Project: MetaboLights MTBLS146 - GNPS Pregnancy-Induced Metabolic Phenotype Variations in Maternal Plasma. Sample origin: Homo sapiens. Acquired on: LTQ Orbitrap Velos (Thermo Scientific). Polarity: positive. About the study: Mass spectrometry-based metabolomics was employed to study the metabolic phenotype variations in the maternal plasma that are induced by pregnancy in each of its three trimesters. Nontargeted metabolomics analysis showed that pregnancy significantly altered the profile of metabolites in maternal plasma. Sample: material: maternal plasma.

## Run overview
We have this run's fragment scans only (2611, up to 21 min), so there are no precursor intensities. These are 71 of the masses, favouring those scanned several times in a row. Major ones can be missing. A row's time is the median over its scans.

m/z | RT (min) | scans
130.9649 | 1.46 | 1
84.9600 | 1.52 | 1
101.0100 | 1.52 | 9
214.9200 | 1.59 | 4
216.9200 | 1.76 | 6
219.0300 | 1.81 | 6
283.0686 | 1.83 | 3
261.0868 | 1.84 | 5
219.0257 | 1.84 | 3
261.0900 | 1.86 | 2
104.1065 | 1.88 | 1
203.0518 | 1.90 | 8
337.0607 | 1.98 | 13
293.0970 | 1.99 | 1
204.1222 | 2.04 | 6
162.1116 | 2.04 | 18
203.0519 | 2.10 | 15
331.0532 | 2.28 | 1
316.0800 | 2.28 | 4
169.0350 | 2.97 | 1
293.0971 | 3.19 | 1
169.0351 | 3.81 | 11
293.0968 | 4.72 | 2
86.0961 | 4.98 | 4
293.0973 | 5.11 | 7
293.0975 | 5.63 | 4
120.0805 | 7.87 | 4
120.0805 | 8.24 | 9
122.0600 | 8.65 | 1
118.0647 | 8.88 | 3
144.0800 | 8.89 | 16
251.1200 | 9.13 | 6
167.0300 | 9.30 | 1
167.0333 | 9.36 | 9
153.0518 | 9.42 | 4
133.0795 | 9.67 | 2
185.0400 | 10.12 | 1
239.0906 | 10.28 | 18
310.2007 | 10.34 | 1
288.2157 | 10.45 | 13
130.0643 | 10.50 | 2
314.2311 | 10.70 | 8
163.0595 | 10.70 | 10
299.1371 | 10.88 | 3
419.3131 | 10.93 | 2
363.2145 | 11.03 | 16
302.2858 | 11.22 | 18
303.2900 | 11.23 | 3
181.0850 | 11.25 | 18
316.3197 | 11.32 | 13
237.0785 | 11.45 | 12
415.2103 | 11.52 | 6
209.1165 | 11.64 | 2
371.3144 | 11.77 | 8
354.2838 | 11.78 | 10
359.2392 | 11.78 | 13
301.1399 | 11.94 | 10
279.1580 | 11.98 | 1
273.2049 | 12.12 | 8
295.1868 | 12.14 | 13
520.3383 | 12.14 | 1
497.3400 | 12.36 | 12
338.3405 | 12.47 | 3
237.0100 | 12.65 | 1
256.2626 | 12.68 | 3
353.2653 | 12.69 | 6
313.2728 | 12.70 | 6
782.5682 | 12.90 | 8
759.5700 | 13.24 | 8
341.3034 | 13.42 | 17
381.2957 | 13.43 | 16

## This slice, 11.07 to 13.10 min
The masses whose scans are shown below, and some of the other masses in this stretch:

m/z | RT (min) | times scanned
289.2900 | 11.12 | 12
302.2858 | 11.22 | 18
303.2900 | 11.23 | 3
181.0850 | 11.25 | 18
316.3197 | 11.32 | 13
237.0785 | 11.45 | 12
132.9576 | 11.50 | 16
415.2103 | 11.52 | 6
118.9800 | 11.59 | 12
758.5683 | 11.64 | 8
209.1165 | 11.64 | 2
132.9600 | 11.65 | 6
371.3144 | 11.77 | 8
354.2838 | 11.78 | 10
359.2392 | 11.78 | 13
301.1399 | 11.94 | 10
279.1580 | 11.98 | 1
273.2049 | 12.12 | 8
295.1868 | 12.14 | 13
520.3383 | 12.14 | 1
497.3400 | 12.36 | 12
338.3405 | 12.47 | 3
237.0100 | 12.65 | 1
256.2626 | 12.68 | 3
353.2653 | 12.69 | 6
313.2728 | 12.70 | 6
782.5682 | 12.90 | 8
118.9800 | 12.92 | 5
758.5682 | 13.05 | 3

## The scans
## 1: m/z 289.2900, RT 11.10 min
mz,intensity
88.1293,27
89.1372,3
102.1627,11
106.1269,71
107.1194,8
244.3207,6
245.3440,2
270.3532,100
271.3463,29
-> Ion formula probably C17H38NO2+. What was isolated is the M+1 isotope of that ion.

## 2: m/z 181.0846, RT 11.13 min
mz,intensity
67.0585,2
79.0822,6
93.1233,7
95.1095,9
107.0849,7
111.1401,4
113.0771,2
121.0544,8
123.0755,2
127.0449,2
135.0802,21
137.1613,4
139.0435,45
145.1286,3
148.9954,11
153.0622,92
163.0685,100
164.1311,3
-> Ion formula probably C10H13O3+. This scan alone may not settle the call. Some main peaks are unassigned, so the spectrum may be mixed.

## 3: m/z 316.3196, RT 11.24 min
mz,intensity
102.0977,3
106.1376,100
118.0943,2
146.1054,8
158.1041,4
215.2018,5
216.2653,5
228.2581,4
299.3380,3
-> Ion formula probably C19H42NO2+. This scan alone may not settle the call. Some main peaks are unassigned, so the spectrum may be mixed.

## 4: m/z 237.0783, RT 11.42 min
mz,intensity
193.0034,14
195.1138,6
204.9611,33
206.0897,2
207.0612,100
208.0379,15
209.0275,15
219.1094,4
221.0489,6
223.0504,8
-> Likely siloxane background ion. This scan alone may not settle the call. Confidence 0.93.

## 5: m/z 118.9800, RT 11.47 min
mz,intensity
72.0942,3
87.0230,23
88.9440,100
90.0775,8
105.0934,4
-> Likely inorganic or metal-containing ion. This scan alone may not settle the call. Confidence 0.78.

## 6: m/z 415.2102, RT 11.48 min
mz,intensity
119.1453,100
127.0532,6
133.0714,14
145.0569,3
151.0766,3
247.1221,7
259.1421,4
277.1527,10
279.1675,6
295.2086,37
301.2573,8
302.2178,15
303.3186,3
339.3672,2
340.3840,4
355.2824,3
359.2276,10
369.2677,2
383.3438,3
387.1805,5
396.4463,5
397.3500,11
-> Ion formula probably C24H31O6+. This scan alone may not settle the call. Some main peaks are unassigned, so the spectrum may be mixed.

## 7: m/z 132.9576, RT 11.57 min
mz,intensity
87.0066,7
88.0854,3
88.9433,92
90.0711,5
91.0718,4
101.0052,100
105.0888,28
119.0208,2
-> Likely inorganic or metal-containing ion. This scan alone may not settle the call. Confidence 0.75.

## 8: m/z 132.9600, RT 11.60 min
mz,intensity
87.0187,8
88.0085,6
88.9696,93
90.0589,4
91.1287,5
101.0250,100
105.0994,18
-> Likely inorganic or metal-containing ion. This scan alone may not settle the call. Confidence 0.78.

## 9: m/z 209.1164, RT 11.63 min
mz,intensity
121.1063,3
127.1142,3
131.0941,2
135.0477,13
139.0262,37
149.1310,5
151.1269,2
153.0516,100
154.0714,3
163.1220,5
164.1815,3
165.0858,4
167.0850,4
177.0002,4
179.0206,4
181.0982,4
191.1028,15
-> Composition C12H17O3+; not identified further. This scan alone may not settle the call. Some main peaks are unassigned, so the spectrum may be mixed.

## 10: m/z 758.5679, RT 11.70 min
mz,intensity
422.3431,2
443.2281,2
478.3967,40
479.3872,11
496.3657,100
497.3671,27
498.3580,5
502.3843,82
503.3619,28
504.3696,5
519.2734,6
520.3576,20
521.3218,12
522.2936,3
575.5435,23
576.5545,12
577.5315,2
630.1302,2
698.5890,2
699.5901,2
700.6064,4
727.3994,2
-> Ion formula probably C42H81NO8P+. This scan alone may not settle the call.

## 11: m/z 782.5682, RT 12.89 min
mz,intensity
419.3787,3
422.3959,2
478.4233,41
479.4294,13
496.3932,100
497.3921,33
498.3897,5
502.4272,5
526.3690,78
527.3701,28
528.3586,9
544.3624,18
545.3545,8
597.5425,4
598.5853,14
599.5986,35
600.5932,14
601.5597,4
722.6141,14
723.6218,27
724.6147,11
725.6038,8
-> A weak lead: PC 36:4, C44H80NO8P, [M+H]+. This scan alone may not settle the call. Confidence 0.65.
Annotated peaks:
478.4233 C30H56NO3+
496.3932 C29H55NO3P+
497.3921 C26H58O6P+
502.4272 C32H56NO3+
601.5597 C40H73O3+

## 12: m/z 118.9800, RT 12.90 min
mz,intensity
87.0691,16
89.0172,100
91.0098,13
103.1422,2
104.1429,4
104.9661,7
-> Likely inorganic or metal-containing ion. This scan alone may not settle the call. Confidence 0.78.

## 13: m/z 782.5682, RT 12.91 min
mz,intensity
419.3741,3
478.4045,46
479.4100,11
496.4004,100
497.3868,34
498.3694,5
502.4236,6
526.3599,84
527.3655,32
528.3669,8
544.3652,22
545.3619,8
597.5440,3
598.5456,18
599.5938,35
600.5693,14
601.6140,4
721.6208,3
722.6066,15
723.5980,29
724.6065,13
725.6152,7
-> A weak lead: PC 36:4, C44H80NO8P, [M+H]+. This scan alone may not settle the call. Confidence 0.62.
Annotated peaks:
478.4045 C26H57NO4P+
496.4004 C29H54NO5+
498.3694 C28H53NO4P+
502.4236 C32H56NO3+
545.3619 C29H54O7P+
600.5693 C40H74NO2+

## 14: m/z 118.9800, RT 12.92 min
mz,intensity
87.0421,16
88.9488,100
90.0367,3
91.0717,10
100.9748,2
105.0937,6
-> Likely inorganic or metal-containing ion. Confidence 0.80.

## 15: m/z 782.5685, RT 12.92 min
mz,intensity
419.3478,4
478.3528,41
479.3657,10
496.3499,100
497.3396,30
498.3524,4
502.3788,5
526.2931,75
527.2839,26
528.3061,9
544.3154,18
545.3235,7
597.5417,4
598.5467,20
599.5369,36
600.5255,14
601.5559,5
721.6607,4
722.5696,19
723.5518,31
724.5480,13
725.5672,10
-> A weak lead: PC 36:4, C44H80NO8P, [M+H]+. Confidence 0.57.
Annotated peaks:
478.3528 C28H48NO5+
479.3657 C29H52O3P+
497.3396 C28H50O5P+
526.2931 C27H45NO7P+
528.3061 C27H47NO7P+
545.3235 C28H50O8P+
601.5559 C40H73O3+

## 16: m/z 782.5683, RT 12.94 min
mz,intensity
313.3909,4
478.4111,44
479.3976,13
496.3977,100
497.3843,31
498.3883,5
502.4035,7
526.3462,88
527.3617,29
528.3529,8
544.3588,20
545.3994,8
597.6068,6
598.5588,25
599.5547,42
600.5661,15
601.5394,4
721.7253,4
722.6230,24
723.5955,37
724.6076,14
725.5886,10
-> A weak lead: PC 36:4, C44H80NO8P, [M+H]+. This scan alone may not settle the call. Confidence 0.65.
Annotated peaks:
496.3977 C29H54NO5+
502.4035 C28H57NO4P+
526.3462 C25H53NO8P+
598.5588 C40H72NO2+
599.5547 C37H76O3P+

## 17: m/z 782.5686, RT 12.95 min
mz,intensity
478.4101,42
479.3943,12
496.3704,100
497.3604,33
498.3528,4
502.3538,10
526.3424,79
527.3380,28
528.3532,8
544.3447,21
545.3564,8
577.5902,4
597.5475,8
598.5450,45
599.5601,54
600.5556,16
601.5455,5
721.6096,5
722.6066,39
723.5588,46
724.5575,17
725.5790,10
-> A weak lead: PC 36:4, C44H80NO8P, [M+H]+. This scan alone may not settle the call. Confidence 0.67.
Annotated peaks:
497.3604 C25H54O7P+
544.3447 C28H51NO7P+
545.3564 C29H54O7P+
577.5902 C39H77O2+
599.5601 C37H75O5+
724.5575 C42H79NO6P+

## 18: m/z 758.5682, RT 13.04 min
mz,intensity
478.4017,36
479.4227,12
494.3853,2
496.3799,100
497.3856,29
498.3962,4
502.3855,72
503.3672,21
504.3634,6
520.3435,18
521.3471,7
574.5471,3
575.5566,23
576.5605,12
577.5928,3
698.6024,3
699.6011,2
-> A weak lead: PC 34:2, C42H80NO8P, [M+H]+. This scan alone may not settle the call. Confidence 0.57.
Annotated peaks:
478.4017 C26H57NO4P+
479.4227 C27H60O4P+
498.3962 C25H57NO6P+
520.3435 C26H51NO7P+
575.5566 C35H76O3P+

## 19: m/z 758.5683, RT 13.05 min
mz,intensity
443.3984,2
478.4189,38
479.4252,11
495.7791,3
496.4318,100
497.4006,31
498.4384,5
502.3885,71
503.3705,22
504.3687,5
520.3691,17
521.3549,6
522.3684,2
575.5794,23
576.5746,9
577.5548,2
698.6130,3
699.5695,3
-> Likely the lipid PC 34:2 (C42H80NO8P, [M+H]+). This scan alone may not settle the call. Confidence 0.83.
Annotated peaks:
575.5794 C39H75O2+
576.5746 C38H74NO2+

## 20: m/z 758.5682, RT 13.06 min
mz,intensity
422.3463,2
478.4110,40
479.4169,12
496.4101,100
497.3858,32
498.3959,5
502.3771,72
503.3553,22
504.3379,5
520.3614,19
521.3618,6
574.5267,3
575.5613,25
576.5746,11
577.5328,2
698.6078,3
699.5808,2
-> Ion formula probably C42H81NO8P+. This scan alone may not settle the call.

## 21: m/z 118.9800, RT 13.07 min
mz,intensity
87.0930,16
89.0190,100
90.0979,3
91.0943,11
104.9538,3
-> Likely inorganic or metal-containing ion. This scan alone may not settle the call. Confidence 0.78.

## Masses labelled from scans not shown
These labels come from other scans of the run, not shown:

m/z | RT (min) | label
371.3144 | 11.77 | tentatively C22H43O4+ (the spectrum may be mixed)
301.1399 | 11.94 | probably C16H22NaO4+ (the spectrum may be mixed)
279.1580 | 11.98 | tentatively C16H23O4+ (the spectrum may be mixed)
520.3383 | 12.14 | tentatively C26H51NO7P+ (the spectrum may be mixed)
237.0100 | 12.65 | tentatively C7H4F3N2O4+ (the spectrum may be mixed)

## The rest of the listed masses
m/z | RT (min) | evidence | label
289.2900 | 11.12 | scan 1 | perhaps an isotope peak of C17H38NO2+
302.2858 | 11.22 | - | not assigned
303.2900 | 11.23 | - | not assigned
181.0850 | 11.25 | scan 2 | tentatively C10H13O3+ (the spectrum may be mixed)
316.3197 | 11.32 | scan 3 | tentatively C19H42NO2+ (the spectrum may be mixed)
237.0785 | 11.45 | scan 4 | probably a siloxane background ion
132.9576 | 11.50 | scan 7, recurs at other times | probably an inorganic or metal-containing ion (perhaps background, or a peak's tail)
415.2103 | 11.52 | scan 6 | tentatively C24H31O6+ (the spectrum may be mixed)
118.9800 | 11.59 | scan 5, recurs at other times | probably an inorganic or metal-containing ion (perhaps background, or a peak's tail)
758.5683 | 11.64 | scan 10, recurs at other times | tentatively C42H81NO8P+ (perhaps background, or a peak's tail)
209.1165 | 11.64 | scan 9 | probably C12H17O3+ (the spectrum may be mixed)
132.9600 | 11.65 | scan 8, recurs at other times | probably an inorganic or metal-containing ion (perhaps background, or a peak's tail)
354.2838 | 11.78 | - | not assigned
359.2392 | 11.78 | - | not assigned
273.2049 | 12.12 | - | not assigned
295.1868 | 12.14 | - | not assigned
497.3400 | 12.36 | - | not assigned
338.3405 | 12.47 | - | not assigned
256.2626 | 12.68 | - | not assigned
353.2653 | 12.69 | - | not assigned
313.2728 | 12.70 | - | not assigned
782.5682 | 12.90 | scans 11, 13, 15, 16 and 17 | tentatively PC 36:4, C44H80NO8P [M+H]+
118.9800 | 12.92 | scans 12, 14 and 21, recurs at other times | probably an inorganic or metal-containing ion (perhaps background, or a peak's tail)
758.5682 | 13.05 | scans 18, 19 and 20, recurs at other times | likely PC 34:2, C42H80NO8P [M+H]+ (perhaps background, or a peak's tail)